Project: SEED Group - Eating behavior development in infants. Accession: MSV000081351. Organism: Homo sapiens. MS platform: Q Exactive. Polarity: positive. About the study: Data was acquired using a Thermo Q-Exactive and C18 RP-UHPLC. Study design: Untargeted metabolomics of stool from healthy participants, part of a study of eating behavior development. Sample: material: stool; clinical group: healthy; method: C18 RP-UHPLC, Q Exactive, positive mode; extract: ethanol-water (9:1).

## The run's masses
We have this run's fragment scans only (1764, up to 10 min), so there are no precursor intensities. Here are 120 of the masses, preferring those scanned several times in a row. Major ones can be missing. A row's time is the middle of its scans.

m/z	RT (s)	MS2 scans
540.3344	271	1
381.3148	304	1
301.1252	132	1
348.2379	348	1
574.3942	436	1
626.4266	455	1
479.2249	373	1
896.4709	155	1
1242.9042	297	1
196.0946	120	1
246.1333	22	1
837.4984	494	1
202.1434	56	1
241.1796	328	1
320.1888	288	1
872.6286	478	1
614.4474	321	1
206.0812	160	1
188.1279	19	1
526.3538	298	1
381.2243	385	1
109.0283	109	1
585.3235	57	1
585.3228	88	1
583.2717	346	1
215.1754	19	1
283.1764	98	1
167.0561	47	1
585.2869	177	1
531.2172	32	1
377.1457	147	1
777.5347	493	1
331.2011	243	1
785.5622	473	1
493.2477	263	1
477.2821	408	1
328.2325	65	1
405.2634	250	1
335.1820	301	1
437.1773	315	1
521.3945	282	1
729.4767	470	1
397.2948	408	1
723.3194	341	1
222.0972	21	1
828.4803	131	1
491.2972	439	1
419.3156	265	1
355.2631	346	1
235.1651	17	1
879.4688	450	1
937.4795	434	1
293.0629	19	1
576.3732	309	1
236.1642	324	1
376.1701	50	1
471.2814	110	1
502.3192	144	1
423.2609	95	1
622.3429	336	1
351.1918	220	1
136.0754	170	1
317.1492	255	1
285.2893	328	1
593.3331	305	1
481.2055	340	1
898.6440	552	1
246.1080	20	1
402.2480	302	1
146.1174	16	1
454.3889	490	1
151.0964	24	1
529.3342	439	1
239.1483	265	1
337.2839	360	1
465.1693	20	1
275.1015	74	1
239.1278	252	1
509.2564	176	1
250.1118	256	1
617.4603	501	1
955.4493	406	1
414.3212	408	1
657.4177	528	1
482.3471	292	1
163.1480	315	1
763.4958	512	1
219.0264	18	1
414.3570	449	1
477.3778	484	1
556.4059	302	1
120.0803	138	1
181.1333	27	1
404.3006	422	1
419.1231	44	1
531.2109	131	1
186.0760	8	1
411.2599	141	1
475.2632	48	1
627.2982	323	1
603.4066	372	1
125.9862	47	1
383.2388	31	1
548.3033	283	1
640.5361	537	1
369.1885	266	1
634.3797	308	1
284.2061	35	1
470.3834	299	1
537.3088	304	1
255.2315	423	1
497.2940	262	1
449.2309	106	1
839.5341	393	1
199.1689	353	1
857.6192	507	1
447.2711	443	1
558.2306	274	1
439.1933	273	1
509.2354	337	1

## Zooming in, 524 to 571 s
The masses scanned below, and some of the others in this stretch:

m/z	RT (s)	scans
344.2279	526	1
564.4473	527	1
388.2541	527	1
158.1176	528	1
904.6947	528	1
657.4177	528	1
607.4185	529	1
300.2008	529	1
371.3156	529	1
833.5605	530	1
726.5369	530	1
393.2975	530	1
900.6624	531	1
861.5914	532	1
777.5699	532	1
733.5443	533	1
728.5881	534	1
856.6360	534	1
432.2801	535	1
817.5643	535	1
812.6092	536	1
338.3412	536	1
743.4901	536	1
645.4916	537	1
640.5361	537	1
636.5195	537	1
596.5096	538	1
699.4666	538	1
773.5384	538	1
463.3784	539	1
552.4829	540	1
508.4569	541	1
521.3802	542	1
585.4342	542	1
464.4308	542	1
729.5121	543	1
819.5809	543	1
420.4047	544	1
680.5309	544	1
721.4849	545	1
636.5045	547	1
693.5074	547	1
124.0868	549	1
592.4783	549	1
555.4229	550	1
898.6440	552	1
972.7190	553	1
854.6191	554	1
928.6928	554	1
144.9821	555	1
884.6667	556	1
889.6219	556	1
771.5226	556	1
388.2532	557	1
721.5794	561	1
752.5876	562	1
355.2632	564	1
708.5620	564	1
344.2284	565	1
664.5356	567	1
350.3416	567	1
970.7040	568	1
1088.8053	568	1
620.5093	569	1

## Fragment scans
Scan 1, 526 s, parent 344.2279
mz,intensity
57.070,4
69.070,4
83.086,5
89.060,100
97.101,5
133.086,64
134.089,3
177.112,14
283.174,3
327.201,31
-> C14H30O8, seen as [M+NH4]+; assigned to heptaethylene glycol, OCCOCCOCCOCCOCCOCCOCCO. Confidence 0.95.
Fragment ions:
- m/z 69.070 C5H9+
- m/z 83.086 C6H11+
- m/z 89.060 C4H9O2+ (*CCOCCO)
- m/z 97.101 C7H13+
- m/z 177.112 C8H17O4+ (*CCOCCOCCOCCO)
- m/z 327.201 C14H31O8+ (NH3 lost)
Candidates for C14H30O8 [M+NH4]+, with the chance of each:
- heptaethylene glycol, OCCOCCOCCOCCOCCOCCOCCO, p=0.95
- other, p=0.05

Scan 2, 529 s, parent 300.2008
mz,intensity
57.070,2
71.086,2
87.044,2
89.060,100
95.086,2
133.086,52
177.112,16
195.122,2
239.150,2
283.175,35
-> C12H26O7, seen as [M+NH4]+; assigned to Hexaethylene glycol, OCCOCCOCCOCCOCCOCCO. Confidence 0.94. Likely class: Organooxygen compounds.
Fragment ions:
- m/z 89.060 C4H9O2+ (*CCOCCO)
- m/z 283.175 C12H27O7+ (NH3 lost)
Candidates for C12H26O7 [M+NH4]+, with the chance of each:
- Hexaethylene glycol, OCCOCCOCCOCCOCCOCCO, p=0.94
- other, p=0.06

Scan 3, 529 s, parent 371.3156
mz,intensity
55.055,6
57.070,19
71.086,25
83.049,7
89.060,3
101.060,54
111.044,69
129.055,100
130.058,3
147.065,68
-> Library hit: Di(2-ethylhexyl) adipate; C22H42O4; [M+H]+; CCCCC(CC)COC(=O)CCCCC(=O)OCC(CC)CCCC.
Fragment ions:
- m/z 55.055 C4H7+
- m/z 57.070 C4H9+ (*CCCC)
- m/z 71.086 C5H11+
- m/z 83.049 C5H7O+
- m/z 101.060 C5H9O2+
- m/z 111.044 C6H7O2+
- m/z 129.055 C6H9O3+
- m/z 147.065 C6H11O4+

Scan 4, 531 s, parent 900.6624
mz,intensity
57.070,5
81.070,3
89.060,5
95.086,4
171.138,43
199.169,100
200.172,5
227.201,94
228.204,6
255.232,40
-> C46H94NO15+; most likely C46H90O15 as [M+NH4]+. No structure assigned. Confidence 0.97. Likely class: Glycerolipids.
Fragment ions:
- m/z 57.070 C4H9+
- m/z 89.060 C4H9O2+
- m/z 95.086 C7H11+
- m/z 171.138 C10H19O2+
- m/z 199.169 C12H23O2+
- m/z 227.201 C14H27O2+
- m/z 255.232 C16H31O2+
Candidates for C46H90O15 [M+NH4]+, with the chance of each:
- CCCCCCCCCCCC(=O)OCCOCCOCCOCCOCCOCCOCCOCCOCCOCCOCCOCCOC(=O)CCCCCCCCC, p=0.48
- CCCCCCCCCCCCCC(=O)OCCOCCOCCOCCOCCOCCOCCOCCOCCOCCOCCOCCOC(=O)CCCCCCC (in silico), p=0.08
- other, p=0.44

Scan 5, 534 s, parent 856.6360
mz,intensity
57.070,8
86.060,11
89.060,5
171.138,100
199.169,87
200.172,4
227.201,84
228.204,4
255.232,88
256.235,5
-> C44H90NO14+; most likely C44H86O14 as [M+NH4]+. No structure assigned. Confidence 0.99.
Fragment ions:
- m/z 57.070 C4H9+
- m/z 89.060 C4H9O2+
- m/z 171.138 C10H19O2+
- m/z 199.169 C12H23O2+
- m/z 227.201 C14H27O2+
- m/z 255.232 C16H31O2+
Candidates for C44H86O14 [M+NH4]+, with the chance of each:
- CCCCCCCCCCCC(=O)OCCOCCOCCOCCOCCOCCOCCOCCOCCOCCOCCOC(=O)CCCCCCCCC, p=0.25
- CCCCCCCCCCCCCC(=O)OCCOCCOCCOCCOCCOCCOCCOCCOCCOCCOCCOC(=O)CCCCCCC (in silico), p=0.16
- other, p=0.59

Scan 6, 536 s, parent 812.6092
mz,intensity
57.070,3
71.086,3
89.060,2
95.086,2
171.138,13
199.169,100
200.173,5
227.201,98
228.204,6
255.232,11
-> Likely CCCCCCCCCCCC(=O)OCCOCCOCCOCCOCCOCCOCCOCCOCCOCCOC(=O)CCCCCCCCC or a close isomer (C42H82O13, [M+NH4]+). Confidence 0.76. Likely class: Glycerolipids.
Fragment ions:
- m/z 171.138 C10H19O2+
- m/z 199.169 C12H23O2+
- m/z 227.201 C14H27O2+
- m/z 255.232 C16H31O2+

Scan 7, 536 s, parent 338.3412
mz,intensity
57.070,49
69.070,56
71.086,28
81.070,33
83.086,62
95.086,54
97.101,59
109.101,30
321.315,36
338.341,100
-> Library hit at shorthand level: FA 22:1 amide | C22H43NO | [M+H]+. The chain is known only by its carbons and double bonds.
Fragment ions:
- m/z 57.070 C4H9+
- m/z 69.070 C5H9+
- m/z 71.086 C5H11+
- m/z 81.070 C6H9+
- m/z 83.086 C6H11+
- m/z 95.086 C7H11+
- m/z 97.101 C7H13+
- m/z 109.101 C8H13+
- m/z 321.315 C22H41O+ (NH3 lost)
- m/z 338.341 C22H44NO+ (precursor)

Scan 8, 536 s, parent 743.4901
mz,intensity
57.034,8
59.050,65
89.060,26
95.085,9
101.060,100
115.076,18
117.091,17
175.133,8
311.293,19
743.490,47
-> Small ions: 115.076 C6H11O2+, 101.060 C5H9O2+, 95.085 C7H11+, 89.060 C4H9O2+, 59.050 C3H7O+, 57.034 C3H5O+. Possible markers: 89.060 (polyethylene glycol unit).

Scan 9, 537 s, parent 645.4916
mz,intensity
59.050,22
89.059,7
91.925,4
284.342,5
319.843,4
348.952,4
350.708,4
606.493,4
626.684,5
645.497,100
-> Small ions: 89.059 C4H9O2+, 59.050 C3H7O+. Possible markers: 89.059 (polyethylene glycol unit).

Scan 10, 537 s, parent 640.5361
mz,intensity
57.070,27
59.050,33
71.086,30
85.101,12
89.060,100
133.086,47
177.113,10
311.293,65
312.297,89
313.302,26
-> Tentatively CCCCCCCCCCCCCCCCCCOCCOCCOCCOCCOCCOCCOCCOCCO or a related isomer (C34H70O9, [M+NH4]+). Confidence 0.52.
Fragment ions:
- m/z 57.070 C4H9+
- m/z 59.050 C3H7O+
- m/z 71.086 C5H11+
- m/z 85.101 C6H13+

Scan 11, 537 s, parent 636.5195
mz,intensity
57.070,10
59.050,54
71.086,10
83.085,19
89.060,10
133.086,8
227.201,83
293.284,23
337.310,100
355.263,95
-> Tentatively CCCCCCCCCCCCCC(=O)OC1CCC2(C)C(C1)CC(O)C1C2CC(O)C2(C)C(C(C)CCC(=O)O)CCC12 or a related isomer (C38H66O6, [M+NH4]+). Confidence 0.52.
Fragment ions:
- m/z 57.070 C4H9+
- m/z 59.050 C3H7O+
- m/z 71.086 C5H11+
- m/z 83.085 C6H11+
- m/z 227.201 C14H27O2+
- m/z 293.284 C20H37O+
- m/z 337.310 C22H41O2+
Candidates for C38H66O6 [M+NH4]+, with the chance of each:
- CCCCCCCCCCCCCC(=O)OC1CCC2(C)C(C1)CC(O)C1C2CC(O)C2(C)C(C(C)CCC(=O)O)CCC12, p=0.33
- CCCCCCCCCCCCCC(=O)OC1CC2CC(O)CCC2(C)C2CC(O)C3(C)C(C(C)CCC(=O)O)CCC3C12 (in silico), p=0.03
- other, p=0.64

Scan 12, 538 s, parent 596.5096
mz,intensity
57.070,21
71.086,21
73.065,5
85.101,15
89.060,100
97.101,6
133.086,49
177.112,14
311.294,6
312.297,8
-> Tentatively CCCCCCCCCCCCCCCCCCOCCOCCOCCOCCOCCOCCOCCO or a related isomer (C32H66O8, [M+NH4]+). Confidence 0.51. Likely class: Organooxygen compounds.
Fragment ions:
- m/z 57.070 C4H9+
- m/z 71.086 C5H11+
- m/z 73.065 C4H9O+
- m/z 85.101 C6H13+
- m/z 97.101 C7H13+
- m/z 311.294 C20H39O2+

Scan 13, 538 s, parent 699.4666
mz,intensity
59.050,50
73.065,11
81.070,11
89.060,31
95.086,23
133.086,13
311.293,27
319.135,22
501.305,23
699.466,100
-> Small ions: 95.086 C7H11+, 89.060 C4H9O2+, 81.070 C6H9+, 73.065 C4H9O+, 59.050 C3H7O+. Possible markers: 89.060 (polyethylene glycol unit).

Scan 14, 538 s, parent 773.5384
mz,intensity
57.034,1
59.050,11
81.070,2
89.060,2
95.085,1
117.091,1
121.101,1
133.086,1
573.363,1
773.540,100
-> C40H78NaO12+; most likely C40H78O12 as [M+Na]+. No structure assigned. Confidence 0.79.
Fragment ions:
- m/z 57.034 C3H5O+
- m/z 59.050 C3H7O+
- m/z 81.070 C6H9+
- m/z 89.060 C4H9O2+
- m/z 95.085 C7H11+
- m/z 117.091 C6H13O2+
- m/z 121.101 C9H13+
- m/z 573.363 C28H54NaO10+
- m/z 773.540 C40H78NaO12+ (precursor)
Candidates for C40H78O12 [M+Na]+, with the chance of each:
- CCCCCCCCCCCC(=O)OCCOCCOCCOCCOCCOCCOCCOCCOCCOC(=O)CCCCCCCCC, p=0.53
- other, p=0.47

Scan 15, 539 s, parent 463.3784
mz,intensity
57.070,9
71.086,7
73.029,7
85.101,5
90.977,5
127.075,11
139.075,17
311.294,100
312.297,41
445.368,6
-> C29H51O4+; most likely C29H50O4 as [M+H]+. No structure assigned. Confidence 0.70.
Fragment ions:
- m/z 57.070 C4H9+
- m/z 71.086 C5H11+
- m/z 73.029 C3H5O2+
- m/z 85.101 C6H13+
- m/z 127.075 C7H11O2+
- m/z 139.075 C8H11O2+
- m/z 311.294 C20H39O2+
- m/z 445.368 C29H49O3+ (H2O lost)

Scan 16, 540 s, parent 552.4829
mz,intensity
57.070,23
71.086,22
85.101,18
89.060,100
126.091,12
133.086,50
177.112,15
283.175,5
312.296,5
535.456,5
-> Tentatively CCCCCCCCCCCCCCCCCCOCCOCCOCCOCCOCCOCCO or a related isomer (C30H62O7, [M+NH4]+). Confidence 0.66.
Fragment ions:
- m/z 57.070 C4H9+
- m/z 71.086 C5H11+
- m/z 85.101 C6H13+
- m/z 283.175 C12H27O7+
- m/z 535.456 C30H63O7+ (NH3 lost)

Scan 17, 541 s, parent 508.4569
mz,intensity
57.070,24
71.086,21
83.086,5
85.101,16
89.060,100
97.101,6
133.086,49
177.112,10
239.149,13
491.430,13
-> C28H62NO6+; most likely C28H58O6 as [M+NH4]+. No structure assigned. Confidence 0.93.
Fragment ions:
- m/z 57.070 C4H9+
- m/z 71.086 C5H11+
- m/z 83.086 C6H11+
- m/z 85.101 C6H13+
- m/z 97.101 C7H13+
- m/z 239.149 C10H23O6+
- m/z 491.430 C28H59O6+ (NH3 lost)
Candidates for C28H58O6 [M+NH4]+, with the chance of each:
- 2-[2-[2-[2-(2-octadecoxyethoxy)ethoxy]ethoxy]ethoxy]ethanol, CCCCCCCCCCCCCCCCCCOCCOCCOCCOCCOCCO, p=0.49
- other, p=0.51

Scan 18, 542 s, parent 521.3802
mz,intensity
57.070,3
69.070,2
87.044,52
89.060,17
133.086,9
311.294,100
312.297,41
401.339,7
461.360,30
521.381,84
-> C29H54NaO6+; most likely C29H54O6 as [M+Na]+. No structure assigned. Confidence 0.88.
Fragment ions:
- m/z 87.044 C4H7O2+
- m/z 311.294 C20H39O2+
- m/z 401.339 C25H46NaO2+
- m/z 461.360 C27H50NaO4+ (C2H4O2 lost)
- m/z 521.381 C29H54NaO6+ (precursor)

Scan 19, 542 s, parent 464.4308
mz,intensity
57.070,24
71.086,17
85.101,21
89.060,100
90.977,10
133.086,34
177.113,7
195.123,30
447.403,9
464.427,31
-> Tentatively 2-[2-[2-(2-octadecoxyethoxy)ethoxy]ethoxy]ethanol, CCCCCCCCCCCCCCCCCCOCCOCCOCCOCCO or a related isomer (C26H54O5, [M+NH4]+). Confidence 0.66.
Fragment ions:
- m/z 57.070 C4H9+
- m/z 71.086 C5H11+
- m/z 85.101 C6H13+
- m/z 195.123 C8H19O5+
- m/z 447.403 C26H55O5+ (NH3 lost)
- m/z 464.427 C26H58NO5+ (precursor)

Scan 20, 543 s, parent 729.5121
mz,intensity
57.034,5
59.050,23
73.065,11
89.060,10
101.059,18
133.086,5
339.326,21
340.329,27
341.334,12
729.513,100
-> C38H74NaO11+; most likely C38H74O11 as [M+Na]+. No structure assigned. Another ion of the same compound would help confirm this. Confidence 0.86.
Fragment ions:
- m/z 57.034 C3H5O+
- m/z 59.050 C3H7O+
- m/z 73.065 C4H9O+
- m/z 101.059 C5H9O2+
- m/z 339.326 C22H43O2+
- m/z 729.513 C38H74NaO11+ (precursor)

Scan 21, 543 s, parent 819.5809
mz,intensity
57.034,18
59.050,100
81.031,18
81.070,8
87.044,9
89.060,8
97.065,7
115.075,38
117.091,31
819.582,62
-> Tentative composition C42H84NaO13+. Another ion of the same compound would help confirm this. Confidence 0.73.
Fragment ions:
- m/z 57.034 C3H5O+
- m/z 59.050 C3H7O+
- m/z 81.031 C3H6NaO+
- m/z 81.070 C6H9+
- m/z 87.044 C4H7O2+
- m/z 89.060 C4H9O2+
- m/z 97.065 C6H9O+
- m/z 115.075 C6H11O2+
- m/z 117.091 C6H13O2+
- m/z 819.582 C42H84NaO13+ (precursor)

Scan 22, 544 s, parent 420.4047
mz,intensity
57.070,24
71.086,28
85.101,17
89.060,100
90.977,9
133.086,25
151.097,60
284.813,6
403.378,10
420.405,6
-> C24H54NO4+; most likely C24H50O4 as [M+NH4]+. No structure assigned. Confidence 0.97.
Fragment ions:
- m/z 57.070 C4H9+
- m/z 71.086 C5H11+
- m/z 85.101 C6H13+
- m/z 151.097 C6H15O4+
- m/z 403.378 C24H51O4+ (NH3 lost)
- m/z 420.405 C24H54NO4+ (precursor)
Candidates for C24H50O4 [M+NH4]+, with the chance of each:
- 2-[2-(2-octadecoxyethoxy)ethoxy]ethanol, CCCCCCCCCCCCCCCCCCOCCOCCOCCO, p=0.46
- CC(C)CCCCCCCCCCCCCCCOCCOCCOCCO (in silico), p=0.06
- other, p=0.48

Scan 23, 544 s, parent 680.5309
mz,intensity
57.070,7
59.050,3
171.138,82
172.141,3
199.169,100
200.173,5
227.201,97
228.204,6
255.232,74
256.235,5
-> C36H74NO10+; most likely C36H70O10 as [M+NH4]+. No structure assigned. Confidence 0.99.
Fragment ions:
- m/z 57.070 C4H9+
- m/z 171.138 C10H19O2+
- m/z 199.169 C12H23O2+
- m/z 227.201 C14H27O2+
- m/z 255.232 C16H31O2+
Candidates for C36H70O10 [M+NH4]+, with the chance of each:
- CCCCCCCCCCCC(=O)OCCOCCOCCOCCOCCOCCOCCOC(=O)CCCCCCCCC, p=0.50
- CCCCCCCCCCCCCC(=O)OCCOCCOCCOCCOCCOCCOCCOC(=O)CCCCCCC (in silico), p=0.06
- other, p=0.44

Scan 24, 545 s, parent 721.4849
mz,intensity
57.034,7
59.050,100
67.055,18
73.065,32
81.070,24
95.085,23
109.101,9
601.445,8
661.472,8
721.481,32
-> C39H70NaO10+; most likely C39H70O10 as [M+Na]+. No structure assigned. Confidence 0.84.
Fragment ions:
- m/z 57.034 C3H5O+
- m/z 59.050 C3H7O+
- m/z 67.055 C5H7+
- m/z 73.065 C4H9O+
- m/z 81.070 C6H9+
- m/z 95.085 C7H11+
- m/z 109.101 C8H13+
- m/z 721.481 C39H70NaO10+ (precursor)

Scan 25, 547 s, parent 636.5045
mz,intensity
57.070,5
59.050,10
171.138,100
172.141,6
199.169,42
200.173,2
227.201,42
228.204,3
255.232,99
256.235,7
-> C34H70NO9+; most likely C34H66O9 as [M+NH4]+. No structure assigned. Confidence 0.98.
Fragment ions:
- m/z 57.070 C4H9+
- m/z 59.050 C3H7O+
- m/z 171.138 C10H19O2+
- m/z 199.169 C12H23O2+
- m/z 227.201 C14H27O2+
- m/z 255.232 C16H31O2+
Candidates for C34H66O9 [M+NH4]+, with the chance of each:
- CCCCCCCCCCCCCC(=O)OCCOCCOCCOCCOCCOCCOC(=O)CCCCCCC (in silico), p=0.20
- CCCCCCCCCCCC(=O)OCCOCCOCCOCCOCCOCCOC(=O)CCCCCCCCC, p=0.03
- other, p=0.77

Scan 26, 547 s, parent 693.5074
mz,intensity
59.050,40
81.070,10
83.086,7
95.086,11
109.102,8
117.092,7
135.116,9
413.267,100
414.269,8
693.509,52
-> Tentatively cholic acid-C18:2, CCCCCC=CCC=CCCCCCCCC(=O)OC1CCC2(C)C(C1)CC(O)C1C2CC(O)C2(C)C(C(C)CCC(=O)O)CCC12 or a related isomer (C42H70O6, [M+Na]+). This scan alone may not settle the call. Confidence 0.64.
Fragment ions:
- m/z 59.050 C3H7O+
- m/z 81.070 C6H9+
- m/z 83.086 C6H11+
- m/z 95.086 C7H11+
- m/z 109.102 C8H13+
- m/z 117.092 C6H13O2+
- m/z 135.116 C10H15+
- m/z 413.267 C24H38NaO4+
- m/z 693.509 C42H70NaO6+ (precursor)
Candidates for C42H70O6 [M+Na]+, with the chance of each:
- cholic acid-C18:2, CCCCCC=CCC=CCCCCCCCC(=O)OC1CCC2(C)C(C1)CC(O)C1C2CC(O)C2(C)C(C(C)CCC(=O)O)CCC12, p=0.35
- other, p=0.65

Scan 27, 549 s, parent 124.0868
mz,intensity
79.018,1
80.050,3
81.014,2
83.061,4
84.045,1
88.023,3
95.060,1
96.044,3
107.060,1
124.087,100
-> Ion formula C6H10N3+; adduct and structure open.

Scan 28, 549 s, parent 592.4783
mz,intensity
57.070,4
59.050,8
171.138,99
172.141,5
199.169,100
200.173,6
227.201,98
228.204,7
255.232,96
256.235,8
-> C32H66NO8+; most likely C32H62O8 as [M+NH4]+. No structure assigned. Confidence 0.94. Likely class: Glycerolipids.
Fragment ions:
- m/z 57.070 C4H9+
- m/z 59.050 C3H7O+
- m/z 171.138 C10H19O2+
- m/z 199.169 C12H23O2+
- m/z 227.201 C14H27O2+
- m/z 255.232 C16H31O2+
Candidates for C32H62O8 [M+NH4]+, with the chance of each:
- CCCCCCCCCCCCCC(=O)OCCOCCOCCOCCOCCOC(=O)CCCCCCC (in silico), p=0.20
- CCCCCCCCCCCC(=O)OCCOCCOCCOCCOCCOC(=O)CCCCCCCCC, p=0.04
- other, p=0.76

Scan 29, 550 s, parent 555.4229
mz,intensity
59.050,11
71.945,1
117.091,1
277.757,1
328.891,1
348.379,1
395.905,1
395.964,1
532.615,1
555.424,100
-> C30H60NaO7+; most likely C30H60O7 as [M+Na]+. No structure assigned. Another ion of the same compound would help confirm this. Confidence 0.80.
Fragment ions:
- m/z 59.050 C3H7O+
- m/z 117.091 C6H13O2+
- m/z 555.424 C30H60NaO7+ (precursor)

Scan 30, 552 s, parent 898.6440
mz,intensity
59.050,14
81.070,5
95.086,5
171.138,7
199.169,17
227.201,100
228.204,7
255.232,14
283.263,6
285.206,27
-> Tentative composition C46H92NO15+. Confidence 0.68.
Fragment ions:
- m/z 59.050 C3H7O+
- m/z 81.070 C6H9+
- m/z 95.086 C7H11+
- m/z 171.138 C10H19O2+
- m/z 199.169 C12H23O2+
- m/z 227.201 C14H27O2+
- m/z 255.232 C16H31O2+
- m/z 283.263 C18H35O2+
- m/z 285.206 C16H29O4+

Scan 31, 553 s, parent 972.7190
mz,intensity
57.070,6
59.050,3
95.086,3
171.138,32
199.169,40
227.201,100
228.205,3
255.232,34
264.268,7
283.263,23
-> C50H102NO16+; most likely C50H98O16 as [M+NH4]+. No structure assigned. This scan alone may not settle the call. Confidence 0.87.
Fragment ions:
- m/z 57.070 C4H9+
- m/z 171.138 C10H19O2+
- m/z 199.169 C12H23O2+
- m/z 227.201 C14H27O2+
- m/z 255.232 C16H31O2+
- m/z 264.268 C18H34N+
- m/z 283.263 C18H35O2+

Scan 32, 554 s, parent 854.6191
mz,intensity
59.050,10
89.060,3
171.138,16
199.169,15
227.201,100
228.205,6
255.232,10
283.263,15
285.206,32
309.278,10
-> Tentative composition C44H88NO14+. Confidence 0.68.
Fragment ions:
- m/z 59.050 C3H7O+
- m/z 171.138 C10H19O2+
- m/z 199.169 C12H23O2+
- m/z 227.201 C14H27O2+
- m/z 255.232 C16H31O2+
- m/z 283.263 C18H35O2+
- m/z 285.206 C16H29O4+
- m/z 309.278 C20H37O2+

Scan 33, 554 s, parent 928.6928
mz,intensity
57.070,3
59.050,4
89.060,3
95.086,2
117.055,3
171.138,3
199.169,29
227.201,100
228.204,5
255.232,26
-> Tentatively CCCCCCCCCCCC(=O)OCCOCCOCCOCCOCCOCCOCCOCCOCCOCCOCCOCCOC(=O)CCCCCCCCCCC or a related isomer (C48H94O15, [M+NH4]+). Confidence 0.54.
Fragment ions:
- m/z 59.050 C3H7O+
- m/z 199.169 C12H23O2+
- m/z 227.201 C14H27O2+
- m/z 255.232 C16H31O2+

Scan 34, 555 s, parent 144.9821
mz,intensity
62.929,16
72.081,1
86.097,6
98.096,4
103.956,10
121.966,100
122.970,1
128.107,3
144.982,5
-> Reads as inorganic or metal-containing ion. Confidence 0.80.

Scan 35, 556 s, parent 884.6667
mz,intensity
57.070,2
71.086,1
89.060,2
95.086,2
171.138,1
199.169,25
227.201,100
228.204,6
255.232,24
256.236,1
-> C46H94NO14+; most likely C46H90O14 as [M+NH4]+. No structure assigned. Confidence 0.95.
Fragment ions:
- m/z 199.169 C12H23O2+
- m/z 227.201 C14H27O2+
- m/z 255.232 C16H31O2+

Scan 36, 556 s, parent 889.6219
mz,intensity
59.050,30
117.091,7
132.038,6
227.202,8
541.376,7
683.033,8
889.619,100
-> Appears at about the same time as scan 35, and the two masses fit one molecule, C46H90O14, as [M+NH4]+ there and [M+Na]+ here. Tentatively CCCCCCCCCCCC(=O)OCCOCCOCCOCCOCCOCCOCCOCCOCCOCCOCCOC(=O)CCCCCCCCCCC or a related isomer (C46H90O14, [M+Na]+). This scan alone may not settle the call. Confidence 0.51.
Fragment ions:
- m/z 59.050 C3H7O+
- m/z 117.091 C6H13O2+
- m/z 889.619 C46H90NaO14+ (precursor)

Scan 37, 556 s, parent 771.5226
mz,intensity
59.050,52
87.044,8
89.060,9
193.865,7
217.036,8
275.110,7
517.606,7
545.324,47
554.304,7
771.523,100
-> Small ions: 89.060 C4H9O2+, 87.044 C4H7O2+, 59.050 C3H7O+. Possible markers: 89.060 (polyethylene glycol unit).

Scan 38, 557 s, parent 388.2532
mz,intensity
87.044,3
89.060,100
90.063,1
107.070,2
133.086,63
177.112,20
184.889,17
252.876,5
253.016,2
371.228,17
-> C16H34O9, seen as [M+NH4]+; assigned to Octaethylene glycol, OCCOCCOCCOCCOCCOCCOCCOCCO. Confidence 0.91.
Fragment ions:
- m/z 89.060 C4H9O2+ (*CCOCCO)
- m/z 177.112 C8H17O4+ (*CCOCCOCCOCCO)
- m/z 371.228 C16H35O9+ (NH3 lost)
Candidates for C16H34O9 [M+NH4]+, with the chance of each:
- Octaethylene glycol, OCCOCCOCCOCCOCCOCCOCCOCCO, p=0.91
- other, p=0.09

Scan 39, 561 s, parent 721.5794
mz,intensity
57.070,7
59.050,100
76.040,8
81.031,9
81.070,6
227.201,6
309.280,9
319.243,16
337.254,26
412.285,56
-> Small ions: 81.070 C6H9+, 76.040 C2H6NO2+, 59.050 C3H7O+, 57.070 C4H9+.

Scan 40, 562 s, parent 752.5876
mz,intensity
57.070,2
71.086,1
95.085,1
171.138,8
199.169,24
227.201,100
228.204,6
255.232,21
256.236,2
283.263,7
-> Tentatively CCCCCCCCCCCC(=O)OCCOCCOCCOCCOCCOCCOCCOCCOC(=O)CCCCCCCCCCC or a related isomer (C40H78O11, [M+NH4]+). Confidence 0.52.
Fragment ions:
- m/z 171.138 C10H19O2+
- m/z 199.169 C12H23O2+
- m/z 227.201 C14H27O2+
- m/z 255.232 C16H31O2+
- m/z 283.263 C18H35O2+

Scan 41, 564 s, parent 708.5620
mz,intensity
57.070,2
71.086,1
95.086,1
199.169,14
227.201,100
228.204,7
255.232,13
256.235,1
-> C38H78NO10+; most likely C38H74O10 as [M+NH4]+. No structure assigned. Confidence 0.96. Likely class: Glycerolipids.
Fragment ions:
- m/z 199.169 C12H23O2+
- m/z 227.201 C14H27O2+
- m/z 255.232 C16H31O2+
Candidates for C38H74O10 [M+NH4]+, with the chance of each:
- CCCCCCCCCCCC(=O)OCCOCCOCCOCCOCCOCCOCCOC(=O)CCCCCCCCCCC, p=0.48
- other, p=0.52

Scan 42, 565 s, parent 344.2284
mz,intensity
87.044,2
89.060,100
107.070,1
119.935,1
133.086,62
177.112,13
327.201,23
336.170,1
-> C14H30O8, seen as [M+NH4]+; assigned to heptaethylene glycol, OCCOCCOCCOCCOCCOCCOCCO. Confidence 0.96.
Fragment ions:
- m/z 89.060 C4H9O2+ (*CCOCCO)
- m/z 177.112 C8H17O4+ (*CCOCCOCCOCCO)
- m/z 327.201 C14H31O8+ (NH3 lost)
Candidates for C14H30O8 [M+NH4]+, with the chance of each:
- heptaethylene glycol, OCCOCCOCCOCCOCCOCCOCCO, p=0.96
- other, p=0.04

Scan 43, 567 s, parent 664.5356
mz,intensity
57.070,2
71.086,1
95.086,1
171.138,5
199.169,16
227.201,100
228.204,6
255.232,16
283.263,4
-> Tentatively CCCCCCCCCCCCCCCC(=O)OCCOCCOCCOCCOCCOCCOC(=O)CCCCCCC or a related isomer (C36H70O9, [M+NH4]+). Confidence 0.52.
Fragment ions:
- m/z 171.138 C10H19O2+
- m/z 199.169 C12H23O2+
- m/z 227.201 C14H27O2+
- m/z 255.232 C16H31O2+
Candidates for C36H70O9 [M+NH4]+, with the chance of each:
- CCCCCCCCCCCCCCCC(=O)OCCOCCOCCOCCOCCOCCOC(=O)CCCCCCC, p=0.29
- CCCCCCCCCCCC(=O)OCCOCCOCCOCCOCCOCCOC(=O)CCCCCCCCCCC, p=0.28
- CCCCCCCCCCCCCC(=O)OCCOCCOCCOCCOCCOCCOC(=O)CCCCCCCCC (in silico), p=0.04
- other, p=0.39

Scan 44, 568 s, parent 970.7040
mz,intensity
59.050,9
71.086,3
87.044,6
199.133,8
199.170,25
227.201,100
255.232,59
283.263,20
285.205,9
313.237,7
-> Small ions: 87.044 C4H7O2+, 59.050 C3H7O+.

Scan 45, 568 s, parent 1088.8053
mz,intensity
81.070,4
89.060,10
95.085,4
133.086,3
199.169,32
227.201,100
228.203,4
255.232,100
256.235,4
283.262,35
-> Tentative composition C56H114NO18+. Confidence 0.58.
Fragment ions:
- m/z 89.060 C4H9O2+
- m/z 95.085 C7H11+
- m/z 199.169 C12H23O2+
- m/z 227.201 C14H27O2+
- m/z 255.232 C16H31O2+
- m/z 283.262 C18H35O2+
Candidates for C56H110O18 [M+NH4]+, with the chance of each:
- CCCCCCCCCCCCCC(=O)OCCOCCOCCOCCOCCOCCOCCOCCOCCOCCOCCOCCOCCOCCOCCOC(=O)CCCCCCCCCCC (in silico), p=0.18
- other, p=0.82

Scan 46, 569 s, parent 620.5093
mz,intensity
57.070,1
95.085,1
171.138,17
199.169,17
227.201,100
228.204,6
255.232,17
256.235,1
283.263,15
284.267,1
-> Tentatively CCCCCCCCCCCCCCCC(=O)OCCOCCOCCOCCOCCOC(=O)CCCCCCC or a related isomer (C34H66O8, [M+NH4]+). Confidence 0.52.
Fragment ions:
- m/z 171.138 C10H19O2+
- m/z 199.169 C12H23O2+
- m/z 227.201 C14H27O2+
- m/z 255.232 C16H31O2+
- m/z 283.263 C18H35O2+

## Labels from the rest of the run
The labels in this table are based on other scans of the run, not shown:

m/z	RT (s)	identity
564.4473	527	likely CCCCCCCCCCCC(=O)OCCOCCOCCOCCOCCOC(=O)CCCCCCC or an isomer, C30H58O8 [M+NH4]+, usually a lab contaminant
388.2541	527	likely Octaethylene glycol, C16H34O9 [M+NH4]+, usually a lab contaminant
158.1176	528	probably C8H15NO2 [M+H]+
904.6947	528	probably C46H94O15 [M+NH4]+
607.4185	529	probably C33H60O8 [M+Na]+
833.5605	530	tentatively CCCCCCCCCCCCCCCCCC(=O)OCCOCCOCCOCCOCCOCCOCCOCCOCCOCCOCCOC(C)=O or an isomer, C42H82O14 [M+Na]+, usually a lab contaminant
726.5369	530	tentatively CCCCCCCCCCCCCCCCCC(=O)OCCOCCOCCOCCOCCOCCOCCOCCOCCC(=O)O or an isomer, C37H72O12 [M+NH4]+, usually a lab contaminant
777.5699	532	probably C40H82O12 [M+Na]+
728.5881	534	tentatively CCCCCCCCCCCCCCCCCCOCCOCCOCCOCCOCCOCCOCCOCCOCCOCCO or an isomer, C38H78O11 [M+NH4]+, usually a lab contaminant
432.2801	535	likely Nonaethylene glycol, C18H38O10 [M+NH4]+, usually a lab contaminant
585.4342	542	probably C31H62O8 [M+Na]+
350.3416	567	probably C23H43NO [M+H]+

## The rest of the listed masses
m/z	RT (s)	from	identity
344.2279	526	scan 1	heptaethylene glycol, C14H30O8 [M+NH4]+, usually a lab contaminant
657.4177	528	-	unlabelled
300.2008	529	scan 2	Hexaethylene glycol, C12H26O7 [M+NH4]+, usually a lab contaminant
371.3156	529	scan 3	putatively Di(2-ethylhexyl) adipate, C22H42O4 [M+H]+, usually a lab contaminant
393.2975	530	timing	probably [M+Na]+ of the molecule that gives 371.3156 (putatively Di(2-ethylhexyl) adipate), usually a lab contaminant
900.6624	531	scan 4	probably C46H90O15 [M+NH4]+
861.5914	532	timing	probably [M+Na]+ of the molecule that gives 856.6360 (C44H86O14)
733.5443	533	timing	probably [M+Na]+ of the molecule that gives 728.5881 (C38H78O11), usually a lab contaminant
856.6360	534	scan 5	probably C44H86O14 [M+NH4]+
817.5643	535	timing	probably [M+Na]+ of the molecule that gives 812.6092 (C42H82O13), usually a lab contaminant
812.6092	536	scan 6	likely CCCCCCCCCCCC(=O)OCCOCCOCCOCCOCCOCCOCCOCCOCCOCCOC(=O)CCCCCCCCC or an isomer, C42H82O13 [M+NH4]+, usually a lab contaminant
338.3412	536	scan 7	putatively FA 22:1 amide, C22H43NO [M+H]+, usually a lab contaminant
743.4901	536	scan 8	unlabelled
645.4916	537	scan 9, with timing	probably [M+Na]+ of the molecule that gives 640.5361 (tentatively CCCCCCCCCCCCCCCCCCOCCOCCOCCOCCOCCOCCOCCOCCO or an isomer), usually a lab contaminant
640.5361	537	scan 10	tentatively CCCCCCCCCCCCCCCCCCOCCOCCOCCOCCOCCOCCOCCOCCO or an isomer, C34H70O9 [M+NH4]+, usually a lab contaminant
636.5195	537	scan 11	tentatively CCCCCCCCCCCCCC(=O)OC1CCC2(C)C(C1)CC(O)C1C2CC(O)C2(C)C(C(C)CCC(=O)O)CCC12 or an isomer, C38H66O6 [M+NH4]+
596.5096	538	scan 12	tentatively CCCCCCCCCCCCCCCCCCOCCOCCOCCOCCOCCOCCOCCO or an isomer, C32H66O8 [M+NH4]+, usually a lab contaminant
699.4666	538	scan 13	unlabelled
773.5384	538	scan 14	probably C40H78O12 [M+Na]+
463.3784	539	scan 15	probably C29H50O4 [M+H]+
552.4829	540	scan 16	tentatively CCCCCCCCCCCCCCCCCCOCCOCCOCCOCCOCCOCCO or an isomer, C30H62O7 [M+NH4]+, usually a lab contaminant
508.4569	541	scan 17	probably C28H58O6 [M+NH4]+, in a PEG-type series, so probably a contaminant
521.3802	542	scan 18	probably C29H54O6 [M+Na]+
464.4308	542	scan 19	tentatively 2-[2-[2-(2-octadecoxyethoxy)ethoxy]ethoxy]ethanol or an isomer, C26H54O5 [M+NH4]+, usually a lab contaminant
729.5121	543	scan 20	probably C38H74O11 [M+Na]+
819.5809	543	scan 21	tentatively C42H84NaO13+
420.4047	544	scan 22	probably C24H50O4 [M+NH4]+, in a PEG-type series, so probably a contaminant
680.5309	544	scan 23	probably C36H70O10 [M+NH4]+
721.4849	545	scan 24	probably C39H70O10 [M+Na]+
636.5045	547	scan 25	probably C34H66O9 [M+NH4]+
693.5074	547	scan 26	tentatively cholic acid-C18:2 or an isomer, C42H70O6 [M+Na]+
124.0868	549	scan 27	probably C6H10N3+
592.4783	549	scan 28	probably C32H62O8 [M+NH4]+
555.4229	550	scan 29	probably C30H60O7 [M+Na]+
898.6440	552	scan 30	tentatively C46H92NO15+
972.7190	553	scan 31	probably C50H98O16 [M+NH4]+
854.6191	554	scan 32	tentatively C44H88NO14+
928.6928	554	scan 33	tentatively CCCCCCCCCCCC(=O)OCCOCCOCCOCCOCCOCCOCCOCCOCCOCCOCCOCCOC(=O)CCCCCCCCCCC or an isomer, C48H94O15 [M+NH4]+, usually a lab contaminant
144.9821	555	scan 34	probably an inorganic or metal-containing ion
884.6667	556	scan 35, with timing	probably [M+NH4]+ of the molecule that gives 889.6219 (C46H90O14), usually a lab contaminant
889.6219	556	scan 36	tentatively CCCCCCCCCCCC(=O)OCCOCCOCCOCCOCCOCCOCCOCCOCCOCCOCCOC(=O)CCCCCCCCCCC or an isomer, C46H90O14 [M+Na]+, usually a lab contaminant
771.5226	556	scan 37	unlabelled
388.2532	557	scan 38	Octaethylene glycol, C16H34O9 [M+NH4]+, usually a lab contaminant
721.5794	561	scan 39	unlabelled
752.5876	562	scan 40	tentatively CCCCCCCCCCCC(=O)OCCOCCOCCOCCOCCOCCOCCOCCOC(=O)CCCCCCCCCCC or an isomer, C40H78O11 [M+NH4]+, usually a lab contaminant
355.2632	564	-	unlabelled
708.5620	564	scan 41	probably C38H74O10 [M+NH4]+
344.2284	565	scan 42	heptaethylene glycol, C14H30O8 [M+NH4]+, usually a lab contaminant
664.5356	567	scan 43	tentatively CCCCCCCCCCCCCCCC(=O)OCCOCCOCCOCCOCCOCCOC(=O)CCCCCCC or an isomer, C36H70O9 [M+NH4]+, usually a lab contaminant
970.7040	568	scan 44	unlabelled
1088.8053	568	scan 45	tentatively C56H114NO18+
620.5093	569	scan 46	tentatively CCCCCCCCCCCCCCCC(=O)OCCOCCOCCOCCOCCOC(=O)CCCCCCC or an isomer, C34H66O8 [M+NH4]+, usually a lab contaminant

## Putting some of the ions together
- At 529 s, 2 masses probably come from one molecule, putatively Di(2-ethylhexyl) adipate (C22H42O4), usually a lab contaminant: 371.3156 [M+H]+ and 393.2975 [M+Na]+.
- At 534 s, 2 masses probably come from one molecule, tentatively CCCCCCCCCCCCCCCCCCOCCOCCOCCOCCOCCOCCOCCOCCOCCOCCO or an isomer (C38H78O11), usually a lab contaminant: 728.5881 [M+NH4]+ and 733.5443 [M+Na]+.
- At 534 s, 2 masses probably come from one molecule, C44H86O14: 856.6360 [M+NH4]+ and 861.5914 [M+Na]+.
- At 536 s, 2 masses probably come from one molecule, likely CCCCCCCCCCCC(=O)OCCOCCOCCOCCOCCOCCOCCOCCOCCOCCOC(=O)CCCCCCCCC or an isomer (C42H82O13), usually a lab contaminant: 812.6092 [M+NH4]+ and 817.5643 [M+Na]+.
- At 537 s, 2 masses probably come from one molecule, tentatively CCCCCCCCCCCCCCCCCCOCCOCCOCCOCCOCCOCCOCCOCCO or an isomer (C34H70O9), usually a lab contaminant: 640.5361 [M+NH4]+ and 645.4916 [M+Na]+.
- At 556 s, 2 masses probably come from one molecule, tentatively CCCCCCCCCCCC(=O)OCCOCCOCCOCCOCCOCCOCCOCCOCCOCCOCCOC(=O)CCCCCCCCCCC or an isomer (C46H90O14), usually a lab contaminant: 889.6219 [M+Na]+ and 884.6667 [M+NH4]+.